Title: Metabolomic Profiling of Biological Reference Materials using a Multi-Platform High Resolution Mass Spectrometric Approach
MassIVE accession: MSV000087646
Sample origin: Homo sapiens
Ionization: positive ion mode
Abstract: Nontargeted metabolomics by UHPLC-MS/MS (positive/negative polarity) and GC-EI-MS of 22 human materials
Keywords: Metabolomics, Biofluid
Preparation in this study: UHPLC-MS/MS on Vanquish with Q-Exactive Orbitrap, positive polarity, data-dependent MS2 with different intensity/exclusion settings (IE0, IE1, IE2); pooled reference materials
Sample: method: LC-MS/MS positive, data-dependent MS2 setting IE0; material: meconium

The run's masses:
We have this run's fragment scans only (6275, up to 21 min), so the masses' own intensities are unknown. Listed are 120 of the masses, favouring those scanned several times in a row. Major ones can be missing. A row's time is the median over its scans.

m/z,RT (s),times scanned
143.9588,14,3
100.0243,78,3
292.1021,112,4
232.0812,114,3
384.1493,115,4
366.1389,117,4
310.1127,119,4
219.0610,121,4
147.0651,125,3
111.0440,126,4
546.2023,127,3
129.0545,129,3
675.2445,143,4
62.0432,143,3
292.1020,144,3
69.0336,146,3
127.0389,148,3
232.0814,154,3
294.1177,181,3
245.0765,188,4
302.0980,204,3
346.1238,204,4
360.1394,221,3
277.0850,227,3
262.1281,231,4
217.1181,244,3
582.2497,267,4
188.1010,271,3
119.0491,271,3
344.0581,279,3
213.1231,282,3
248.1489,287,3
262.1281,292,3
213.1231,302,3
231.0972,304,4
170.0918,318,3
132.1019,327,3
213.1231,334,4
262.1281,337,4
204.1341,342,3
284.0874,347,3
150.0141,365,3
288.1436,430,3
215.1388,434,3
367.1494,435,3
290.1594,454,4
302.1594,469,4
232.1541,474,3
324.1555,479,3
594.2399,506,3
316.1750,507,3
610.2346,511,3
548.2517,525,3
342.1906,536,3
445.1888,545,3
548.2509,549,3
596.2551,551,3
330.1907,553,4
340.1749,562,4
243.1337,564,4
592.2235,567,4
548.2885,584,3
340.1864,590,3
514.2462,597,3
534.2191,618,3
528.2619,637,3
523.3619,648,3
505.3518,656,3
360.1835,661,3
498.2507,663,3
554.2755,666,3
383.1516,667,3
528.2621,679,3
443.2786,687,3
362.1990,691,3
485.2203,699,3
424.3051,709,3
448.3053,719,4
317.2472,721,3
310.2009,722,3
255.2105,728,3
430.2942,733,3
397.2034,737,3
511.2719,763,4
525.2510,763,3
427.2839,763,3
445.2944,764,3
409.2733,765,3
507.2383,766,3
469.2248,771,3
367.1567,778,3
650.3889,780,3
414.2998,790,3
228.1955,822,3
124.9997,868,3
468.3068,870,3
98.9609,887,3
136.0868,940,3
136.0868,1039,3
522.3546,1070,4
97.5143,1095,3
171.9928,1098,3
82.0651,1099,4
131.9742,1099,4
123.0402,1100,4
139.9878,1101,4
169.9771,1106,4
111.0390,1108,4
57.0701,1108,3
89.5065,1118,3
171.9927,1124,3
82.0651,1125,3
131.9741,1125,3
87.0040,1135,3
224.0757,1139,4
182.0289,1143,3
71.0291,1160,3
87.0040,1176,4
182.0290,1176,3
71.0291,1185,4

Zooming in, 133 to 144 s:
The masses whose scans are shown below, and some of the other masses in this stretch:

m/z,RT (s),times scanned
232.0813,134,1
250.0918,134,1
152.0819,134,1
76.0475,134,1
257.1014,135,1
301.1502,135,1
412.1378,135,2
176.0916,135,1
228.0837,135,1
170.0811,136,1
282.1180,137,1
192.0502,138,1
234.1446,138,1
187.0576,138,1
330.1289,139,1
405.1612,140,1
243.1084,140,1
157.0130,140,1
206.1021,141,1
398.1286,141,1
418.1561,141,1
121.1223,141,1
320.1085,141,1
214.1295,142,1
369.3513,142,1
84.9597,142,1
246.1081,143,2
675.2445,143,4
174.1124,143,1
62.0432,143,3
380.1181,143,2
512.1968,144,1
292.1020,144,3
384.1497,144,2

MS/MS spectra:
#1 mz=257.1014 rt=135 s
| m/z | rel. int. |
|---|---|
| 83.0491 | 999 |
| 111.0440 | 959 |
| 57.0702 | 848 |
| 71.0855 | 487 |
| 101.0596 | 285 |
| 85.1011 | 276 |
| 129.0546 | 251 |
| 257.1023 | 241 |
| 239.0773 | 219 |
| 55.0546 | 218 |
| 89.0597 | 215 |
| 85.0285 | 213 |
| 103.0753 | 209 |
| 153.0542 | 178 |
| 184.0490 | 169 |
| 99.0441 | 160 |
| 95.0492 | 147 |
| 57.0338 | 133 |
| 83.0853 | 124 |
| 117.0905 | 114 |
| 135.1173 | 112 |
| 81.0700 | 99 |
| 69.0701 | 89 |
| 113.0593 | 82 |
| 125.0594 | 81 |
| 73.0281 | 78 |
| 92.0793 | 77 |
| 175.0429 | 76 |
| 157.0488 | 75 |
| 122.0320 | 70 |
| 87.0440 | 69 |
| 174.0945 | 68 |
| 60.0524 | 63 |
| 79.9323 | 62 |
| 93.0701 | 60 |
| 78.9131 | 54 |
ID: The ion is C12H17O6+. Another ion of the same compound would help confirm this. Confidence 0.94.
Assigned peaks:
55.0546 C4H7+
57.0338 C3H5O+
57.0702 C4H9+
69.0701 C5H9+
71.0855 C5H11+
73.0281 C3H5O2+
81.0700 C6H9+
83.0491 C5H7O+
83.0853 C6H11+
85.0285 C4H5O2+
85.1011 C6H13+
87.0440 C4H7O2+
89.0597 C4H9O2+
93.0701 C7H9+
95.0492 C6H7O+
99.0441 C5H7O2+
101.0596 C5H9O2+
103.0753 C5H11O2+
111.0440 C6H7O2+
113.0593 C6H9O2+
117.0905 C6H13O2+
125.0594 C7H9O2+
129.0546 C6H9O3+
135.1173 C10H15+
153.0542 C8H9O3+
157.0488 C7H9O4+
257.1023 C12H17O6+ (precursor)

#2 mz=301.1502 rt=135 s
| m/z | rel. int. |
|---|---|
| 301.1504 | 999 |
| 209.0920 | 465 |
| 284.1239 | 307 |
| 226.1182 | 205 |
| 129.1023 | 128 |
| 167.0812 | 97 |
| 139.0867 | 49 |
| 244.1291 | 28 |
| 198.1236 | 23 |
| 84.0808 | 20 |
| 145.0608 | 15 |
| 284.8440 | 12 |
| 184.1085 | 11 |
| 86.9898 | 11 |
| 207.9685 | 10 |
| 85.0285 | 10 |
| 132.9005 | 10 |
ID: The ion is C12H21N4O5+. Confidence 0.93.
Assigned peaks:
84.0808 C5H10N+
129.1023 C6H13N2O+
139.0867 C7H11N2O+
167.0812 C8H11N2O2+
198.1236 C9H16N3O2+
209.0920 C10H13N2O3+ (loss of C2H8N2O2)
226.1182 C10H16N3O3+ (loss of C2H5NO2)
244.1291 C10H18N3O4+ (loss of C2H3NO)
284.1239 C12H18N3O5+ (loss of NH3)
301.1504 C12H21N4O5+ (precursor)

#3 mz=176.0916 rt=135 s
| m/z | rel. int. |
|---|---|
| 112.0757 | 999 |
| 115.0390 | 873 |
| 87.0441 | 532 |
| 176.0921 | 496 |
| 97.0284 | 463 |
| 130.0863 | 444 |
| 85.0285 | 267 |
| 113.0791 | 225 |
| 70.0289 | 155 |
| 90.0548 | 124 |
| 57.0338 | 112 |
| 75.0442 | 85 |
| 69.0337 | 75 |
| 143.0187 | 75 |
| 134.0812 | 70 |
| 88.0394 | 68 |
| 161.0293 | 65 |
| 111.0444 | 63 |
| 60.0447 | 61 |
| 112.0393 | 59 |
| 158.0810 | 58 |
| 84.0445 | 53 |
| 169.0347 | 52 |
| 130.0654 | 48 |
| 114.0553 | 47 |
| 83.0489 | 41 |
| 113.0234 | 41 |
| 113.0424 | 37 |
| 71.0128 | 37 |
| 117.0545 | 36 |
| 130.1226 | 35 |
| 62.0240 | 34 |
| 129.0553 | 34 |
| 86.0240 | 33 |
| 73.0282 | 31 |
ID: Ion C7H14NO4+, likely [M+H]+ of C7H13NO4; structure open. Confidence 0.82.
Assigned peaks:
57.0338 C3H5O+
60.0447 C2H6NO+
69.0337 C4H5O+
70.0289 C3H4NO+
75.0442 C3H7O2+
83.0489 C5H7O+ (loss of C2H7NO3)
84.0445 C4H6NO+ (loss of C3H8O3)
85.0285 C4H5O2+ (loss of C3H9NO2)
87.0441 C4H7O2+ (loss of C3H7NO2)
88.0394 C3H6NO2+ (loss of C4H8O2)
90.0548 C3H8NO2+ (loss of C4H6O2)
97.0284 C5H5O2+
111.0444 C6H7O2+
112.0393 C5H6NO2+
112.0757 C6H10NO+ (loss of CH2O2 + H2O)
113.0234 C5H5O3+
114.0553 C5H8NO2+ (loss of C2H6O2)
115.0390 C5H7O3+ (loss of C2H7NO)
130.0863 C6H12NO2+ (loss of CH2O2)
134.0812 C5H12NO3+ (loss of C2H2O)
158.0810 C7H12NO3+ (loss of H2O)
176.0921 C7H14NO4+ (precursor)

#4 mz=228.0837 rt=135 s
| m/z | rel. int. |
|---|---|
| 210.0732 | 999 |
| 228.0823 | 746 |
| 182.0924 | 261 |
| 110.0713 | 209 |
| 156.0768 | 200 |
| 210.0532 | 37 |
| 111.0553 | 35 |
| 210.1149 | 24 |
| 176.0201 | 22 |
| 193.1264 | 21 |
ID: Precursor loses H2O to 210.0732. By mass alone: 156.0768 C6H10N3O2+, 110.0713 C5H8N3+. Commonly read as 110.0713 (histidine immonium), though other structures fit.

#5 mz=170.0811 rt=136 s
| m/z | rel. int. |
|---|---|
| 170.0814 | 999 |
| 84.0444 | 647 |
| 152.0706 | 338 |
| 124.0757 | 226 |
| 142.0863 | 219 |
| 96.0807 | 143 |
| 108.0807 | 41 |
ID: The ion is C8H12NO3+. Confidence 1.00.
Assigned peaks:
84.0444 C4H6NO+ (loss of C4H6O2)
96.0807 C6H10N+ (loss of C2H2O3)
108.0807 C7H10N+ (loss of CH2O3)
124.0757 C7H10NO+ (loss of CH2O2)
142.0863 C7H12NO2+ (loss of CO)
152.0706 C8H10NO2+ (loss of H2O)
170.0814 C8H12NO3+ (precursor)

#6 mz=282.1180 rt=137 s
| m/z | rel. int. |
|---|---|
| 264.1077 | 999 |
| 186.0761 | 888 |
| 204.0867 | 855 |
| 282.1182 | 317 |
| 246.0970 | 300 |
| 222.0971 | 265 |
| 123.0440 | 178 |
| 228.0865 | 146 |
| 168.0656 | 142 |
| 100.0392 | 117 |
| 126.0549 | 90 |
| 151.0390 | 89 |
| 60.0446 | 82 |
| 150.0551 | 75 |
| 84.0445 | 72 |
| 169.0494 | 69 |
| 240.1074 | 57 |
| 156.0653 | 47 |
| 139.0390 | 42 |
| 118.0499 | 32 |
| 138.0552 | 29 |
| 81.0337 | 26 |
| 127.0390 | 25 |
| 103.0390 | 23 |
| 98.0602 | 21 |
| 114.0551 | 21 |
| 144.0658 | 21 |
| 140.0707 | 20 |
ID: Ion C10H20NO8+, likely [M+H]+ of C10H19NO8; structure open. Confidence 1.00.
Structure candidates for C10H19NO8 [M+H]+, most likely first:
18% 4-acetamido-3,5,6,7,8-pentahydroxyoctanoic acid, CC(=O)NC(C(O)CC(=O)O)C(O)C(O)C(O)CO
82% something else
Assigned peaks:
60.0446 C2H6NO+
84.0445 C4H6NO+
100.0392 C4H6NO2+
123.0440 C7H7O2+
126.0549 C6H8NO2+
139.0390 C7H7O3+
150.0551 C8H8NO2+
151.0390 C8H7O3+
156.0653 C7H10NO3+
168.0656 C8H10NO3+
169.0494 C8H9O4+
186.0761 C8H12NO4+
204.0867 C8H14NO5+ (loss of C2H6O3)
222.0971 C8H16NO6+ (loss of C2H4O2)
228.0865 C10H14NO5+ (loss of 3 H2O)
240.1074 C8H18NO7+ (loss of C2H2O)
246.0970 C10H16NO6+ (loss of 2 H2O)
264.1077 C10H18NO7+ (loss of H2O)
282.1182 C10H20NO8+ (precursor)

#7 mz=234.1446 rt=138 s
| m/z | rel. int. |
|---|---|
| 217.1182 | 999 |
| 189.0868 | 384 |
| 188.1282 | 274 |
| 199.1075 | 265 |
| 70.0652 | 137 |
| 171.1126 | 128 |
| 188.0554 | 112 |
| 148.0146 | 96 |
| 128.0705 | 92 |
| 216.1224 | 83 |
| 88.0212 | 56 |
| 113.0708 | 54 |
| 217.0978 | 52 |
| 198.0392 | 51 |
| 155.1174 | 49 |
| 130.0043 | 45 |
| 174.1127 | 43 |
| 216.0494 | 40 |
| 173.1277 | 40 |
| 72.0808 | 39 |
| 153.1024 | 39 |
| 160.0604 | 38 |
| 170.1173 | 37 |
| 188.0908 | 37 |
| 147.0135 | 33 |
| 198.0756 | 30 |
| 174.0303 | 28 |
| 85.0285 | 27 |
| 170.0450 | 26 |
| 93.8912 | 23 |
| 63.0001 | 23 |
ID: The ion is C9H20N3O4+. Confidence 1.00. Class: Carboxylic acids and derivatives.
Assigned peaks:
70.0652 C4H8N+
113.0708 C5H9N2O+
128.0705 C6H10NO2+
155.1174 C8H15N2O+ (loss of CH5NO3)
171.1126 C8H15N2O2+ (loss of CH5NO2)
173.1277 C8H17N2O2+ (loss of CH3NO2)
174.1127 C8H16NO3+ (loss of CH4N2O)
189.0868 C7H13N2O4+ (loss of C2H7N)
199.1075 C9H15N2O3+ (loss of H2O + NH3)
217.1182 C9H17N2O4+ (loss of NH3)

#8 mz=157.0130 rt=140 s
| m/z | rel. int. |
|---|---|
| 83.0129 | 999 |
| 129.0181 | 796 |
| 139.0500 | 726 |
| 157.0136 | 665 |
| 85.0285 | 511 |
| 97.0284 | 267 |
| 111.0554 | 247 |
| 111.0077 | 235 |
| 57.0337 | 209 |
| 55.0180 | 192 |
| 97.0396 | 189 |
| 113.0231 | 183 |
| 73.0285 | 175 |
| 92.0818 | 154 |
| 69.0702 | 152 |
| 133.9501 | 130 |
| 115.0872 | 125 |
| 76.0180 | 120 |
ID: The ion is C6H5O5+. Confidence 0.97.
Structure candidates for C6H4O5 [M+H]+, most likely first:
13% (5-hydroxy-4-oxopyran-2-yl) formate, O=COc1cc(=O)c(O)co1
4% 5-acetyloxolane-2,3,4-trione, CC(=O)C1OC(=O)C(=O)C1=O
83% something else
Assigned peaks:
55.0180 C3H3O+
57.0337 C3H5O+ (loss of C3O4)
73.0285 C3H5O2+ (loss of C3O3)
83.0129 C4H3O2+ (loss of C2H2O3)
85.0285 C4H5O2+ (loss of C2O3)
111.0077 C5H3O3+ (loss of CH2O2)
113.0231 C5H5O3+ (loss of CO2)
129.0181 C5H5O4+ (loss of CO)
157.0136 C6H5O5+ (precursor)

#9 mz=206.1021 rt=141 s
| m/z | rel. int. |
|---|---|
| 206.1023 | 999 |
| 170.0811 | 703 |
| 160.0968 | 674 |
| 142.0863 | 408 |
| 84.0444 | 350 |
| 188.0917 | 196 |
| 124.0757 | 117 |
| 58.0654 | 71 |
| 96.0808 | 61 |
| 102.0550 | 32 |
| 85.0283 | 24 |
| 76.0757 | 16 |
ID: Ion C8H16NO5+, likely [M+H]+ of C8H15NO5; structure open. Confidence 1.00.
Assigned peaks:
58.0654 C3H8N+
84.0444 C4H6NO+
96.0808 C6H10N+
102.0550 C4H8NO2+
124.0757 C7H10NO+
142.0863 C7H12NO2+ (loss of CH2O2 + H2O)
160.0968 C7H14NO3+ (loss of CH2O2)
170.0811 C8H12NO3+ (loss of 2 H2O)
188.0917 C8H14NO4+ (loss of H2O)
206.1023 C8H16NO5+ (precursor)

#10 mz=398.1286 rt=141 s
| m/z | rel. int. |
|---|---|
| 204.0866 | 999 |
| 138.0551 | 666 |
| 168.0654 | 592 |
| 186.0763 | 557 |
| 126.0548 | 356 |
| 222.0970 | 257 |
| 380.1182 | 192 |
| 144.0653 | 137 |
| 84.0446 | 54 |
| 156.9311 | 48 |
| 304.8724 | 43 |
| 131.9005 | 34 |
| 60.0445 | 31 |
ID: [M+H]+ of C14H23NO12; a weak lead is beta-GlcpA-(1->3)-GalpNAc, CC(=O)NC1C(O)OC(CO)C(O)C1OC1OC(C(=O)O)C(O)C(O)C1O or something close to it. Confidence 0.57.
Assigned peaks:
84.0446 C4H6NO+
126.0548 C6H8NO2+
138.0551 C7H8NO2+
144.0653 C6H10NO3+
168.0654 C8H10NO3+
186.0763 C8H12NO4+
204.0866 C8H14NO5+
222.0970 C8H16NO6+
380.1182 C14H22NO11+ (loss of H2O)

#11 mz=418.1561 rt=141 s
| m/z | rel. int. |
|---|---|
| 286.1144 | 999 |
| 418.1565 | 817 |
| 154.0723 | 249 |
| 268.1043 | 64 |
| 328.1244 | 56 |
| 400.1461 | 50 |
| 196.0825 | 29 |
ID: Ion C15H24N5O9+, likely [M+H]+ of C15H23N5O9; structure open. Confidence 0.79.
Assigned peaks:
154.0723 C5H8N5O+
268.1043 C10H14N5O4+
286.1144 C10H16N5O5+
328.1244 C12H18N5O6+ (loss of C3H6O3)
400.1461 C15H22N5O8+ (loss of H2O)
418.1565 C15H24N5O9+ (precursor)

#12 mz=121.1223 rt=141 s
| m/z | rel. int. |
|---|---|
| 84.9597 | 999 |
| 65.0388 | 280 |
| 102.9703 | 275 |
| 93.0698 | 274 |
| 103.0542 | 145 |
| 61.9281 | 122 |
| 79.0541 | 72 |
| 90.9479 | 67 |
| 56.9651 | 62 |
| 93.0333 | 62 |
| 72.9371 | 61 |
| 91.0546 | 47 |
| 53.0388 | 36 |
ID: The ion is C6H17O2+. Another ion of the same compound would help confirm this. Some main peaks are unassigned, so the spectrum may be mixed.

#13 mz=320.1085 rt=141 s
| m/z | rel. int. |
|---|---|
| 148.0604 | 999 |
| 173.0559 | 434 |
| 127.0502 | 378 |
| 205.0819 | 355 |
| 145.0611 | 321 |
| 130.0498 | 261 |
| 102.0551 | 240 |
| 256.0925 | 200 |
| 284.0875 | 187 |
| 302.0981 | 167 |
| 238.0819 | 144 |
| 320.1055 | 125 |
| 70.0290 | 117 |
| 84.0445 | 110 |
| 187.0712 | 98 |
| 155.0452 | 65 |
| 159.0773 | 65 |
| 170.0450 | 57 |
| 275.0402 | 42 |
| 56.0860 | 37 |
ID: Ion C11H18N3O8+, likely [M+H]+ of C11H17N3O8; structure open. Confidence 0.99.
Structure candidates for C11H17N3O8 [M+H]+, most likely first:
26% Asp-Gly-Glu, NC(CC(=O)O)C(=O)NCC(=O)NC(CCC(=O)O)C(=O)O
4% NC(CC(=O)NCC(=O)NC(CCC(=O)O)C(=O)O)C(=O)O (in silico)
70% something else
Assigned peaks:
70.0290 C3H4NO+
84.0445 C4H6NO+
102.0551 C4H8NO2+
127.0502 C5H7N2O2+
130.0498 C5H8NO3+
145.0611 C5H9N2O3+
148.0604 C5H10NO4+
155.0452 C6H7N2O3+
159.0773 C6H11N2O3+
170.0450 C7H8NO4+
173.0559 C6H9N2O4+
187.0712 C7H11N2O4+
205.0819 C7H13N2O5+
238.0819 C10H12N3O4+
256.0925 C10H14N3O5+ (loss of CH2O2 + H2O)
284.0875 C11H14N3O6+ (loss of 2 H2O)
302.0981 C11H16N3O7+ (loss of H2O)
320.1055 C11H18N3O8+ (precursor)

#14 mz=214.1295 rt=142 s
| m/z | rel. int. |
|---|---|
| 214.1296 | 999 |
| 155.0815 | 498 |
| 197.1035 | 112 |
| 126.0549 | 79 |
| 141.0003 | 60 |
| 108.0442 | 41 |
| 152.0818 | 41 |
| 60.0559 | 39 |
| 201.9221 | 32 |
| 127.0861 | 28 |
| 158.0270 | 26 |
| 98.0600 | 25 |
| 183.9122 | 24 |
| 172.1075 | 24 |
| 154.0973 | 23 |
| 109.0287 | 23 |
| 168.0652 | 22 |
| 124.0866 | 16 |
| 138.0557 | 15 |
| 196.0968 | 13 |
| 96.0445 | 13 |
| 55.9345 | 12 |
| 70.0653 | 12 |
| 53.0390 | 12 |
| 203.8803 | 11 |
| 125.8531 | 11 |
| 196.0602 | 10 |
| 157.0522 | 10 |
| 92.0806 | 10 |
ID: Ion C8H16N5O2+, likely [M+H]+ of C8H15N5O2; structure open. Confidence 0.94. Class: Carboxylic acids and derivatives.
Structure candidates for C8H15N5O2 [M+H]+, most likely first:
43% 2-[3-[(2S)-3,6-dioxopiperazin-2-yl]propyl]guanidine, NC(N)=NCCCC1NC(=O)CNC1=O
3% CC1(C)C(=O)NC(=O)N1CCN=C(N)N
3% CN1C(=O)CNC(=O)C1CCN=C(N)N (in silico)
51% something else
Assigned peaks:
98.0600 C5H8NO+
108.0442 C6H6NO+
126.0549 C6H8NO2+ (loss of C2H8N4)
127.0861 C6H11N2O+ (loss of C2H5N3O)
152.0818 C7H10N3O+ (loss of CH6N2O)
154.0973 C7H12N3O+ (loss of CH4N2O)
155.0815 C7H11N2O2+ (loss of CH5N3)
172.1075 C7H14N3O2+ (loss of CH2N2)
197.1035 C8H13N4O2+ (loss of NH3)
214.1296 C8H16N5O2+ (precursor)

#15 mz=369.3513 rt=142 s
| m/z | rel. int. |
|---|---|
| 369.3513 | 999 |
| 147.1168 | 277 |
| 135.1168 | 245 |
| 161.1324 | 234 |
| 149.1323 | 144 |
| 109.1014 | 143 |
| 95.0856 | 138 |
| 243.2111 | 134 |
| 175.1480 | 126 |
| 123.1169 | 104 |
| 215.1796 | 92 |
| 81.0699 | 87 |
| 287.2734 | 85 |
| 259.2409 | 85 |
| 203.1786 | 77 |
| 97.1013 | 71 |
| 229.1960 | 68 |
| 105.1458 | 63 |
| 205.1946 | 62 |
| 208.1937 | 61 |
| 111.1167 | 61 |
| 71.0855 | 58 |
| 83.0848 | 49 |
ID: The ion is C27H45+. Confidence 1.00. Class: Steroids and steroid derivatives.
Assigned peaks:
71.0855 C5H11+
81.0699 C6H9+
83.0848 C6H11+
95.0856 C7H11+
97.1013 C7H13+
109.1014 C8H13+
111.1167 C8H15+
123.1169 C9H15+
135.1168 C10H15+
147.1168 C11H15+
149.1323 C11H17+
161.1324 C12H17+
175.1480 C13H19+
203.1786 C15H23+
205.1946 C15H25+
215.1796 C16H23+
229.1960 C17H25+
243.2111 C18H27+
259.2409 C19H31+
287.2734 C21H35+ (loss of C6H10)
369.3513 C27H45+ (precursor)

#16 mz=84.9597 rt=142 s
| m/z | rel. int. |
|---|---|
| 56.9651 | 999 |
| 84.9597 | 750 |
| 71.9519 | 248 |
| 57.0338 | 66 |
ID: Precursor loses CO to 56.9651.

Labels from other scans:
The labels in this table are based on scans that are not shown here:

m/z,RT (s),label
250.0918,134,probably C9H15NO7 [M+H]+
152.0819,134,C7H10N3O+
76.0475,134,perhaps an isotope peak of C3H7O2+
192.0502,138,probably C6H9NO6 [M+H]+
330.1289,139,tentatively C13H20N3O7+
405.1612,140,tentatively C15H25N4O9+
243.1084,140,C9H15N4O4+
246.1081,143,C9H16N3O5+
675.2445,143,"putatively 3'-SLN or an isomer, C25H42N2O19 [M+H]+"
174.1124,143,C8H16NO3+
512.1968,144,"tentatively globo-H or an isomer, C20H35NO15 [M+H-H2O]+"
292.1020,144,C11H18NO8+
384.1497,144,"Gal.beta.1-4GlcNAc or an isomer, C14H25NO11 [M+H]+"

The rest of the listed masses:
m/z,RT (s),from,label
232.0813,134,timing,probably [M+H-H2O]+ of the molecule that gives 250.0918 (C9H15NO7)
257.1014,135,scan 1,probably C12H17O6+
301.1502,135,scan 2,C12H21N4O5+
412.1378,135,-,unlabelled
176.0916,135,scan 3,probably C7H13NO4 [M+H]+
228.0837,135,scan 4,unlabelled
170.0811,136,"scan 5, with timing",probably [M+H-2H2O]+ of the molecule that gives 206.1021 (C8H15NO5)
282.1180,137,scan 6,probably C10H19NO8 [M+H]+
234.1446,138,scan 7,C9H20N3O4+
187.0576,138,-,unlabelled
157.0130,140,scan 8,C6H5O5+
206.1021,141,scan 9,probably C8H15NO5 [M+H]+
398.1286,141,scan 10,"tentatively beta-GlcpA-(1->3)-GalpNAc or an isomer, C14H23NO12 [M+H]+"
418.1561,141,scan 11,probably C15H23N5O9 [M+H]+
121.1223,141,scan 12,probably C6H17O2+ (the spectrum may be mixed)
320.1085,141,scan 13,probably C11H17N3O8 [M+H]+
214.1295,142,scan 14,probably C8H15N5O2 [M+H]+
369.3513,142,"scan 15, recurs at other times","C27H45+ (perhaps background, or a peak's tail)"
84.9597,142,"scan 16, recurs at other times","unlabelled (perhaps background, or a peak's tail)"
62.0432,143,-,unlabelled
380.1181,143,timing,probably [M+H-H2O]+ of the molecule that gives 398.1286 (tentatively beta-GlcpA-(1->3)-GalpNAc or an isomer)

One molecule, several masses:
- At 134 s, 2 masses probably come from one molecule, C9H15NO7: 250.0918 [M+H]+ and 232.0813 [M+H-H2O]+.
- At 141 s, 2 masses probably come from one molecule, C8H15NO5: 206.1021 [M+H]+ and 170.0811 [M+H-2H2O]+.
- At 141 s, 2 masses probably come from one molecule, tentatively beta-GlcpA-(1->3)-GalpNAc or an isomer (C14H23NO12): 398.1286 [M+H]+ and 380.1181 [M+H-H2O]+.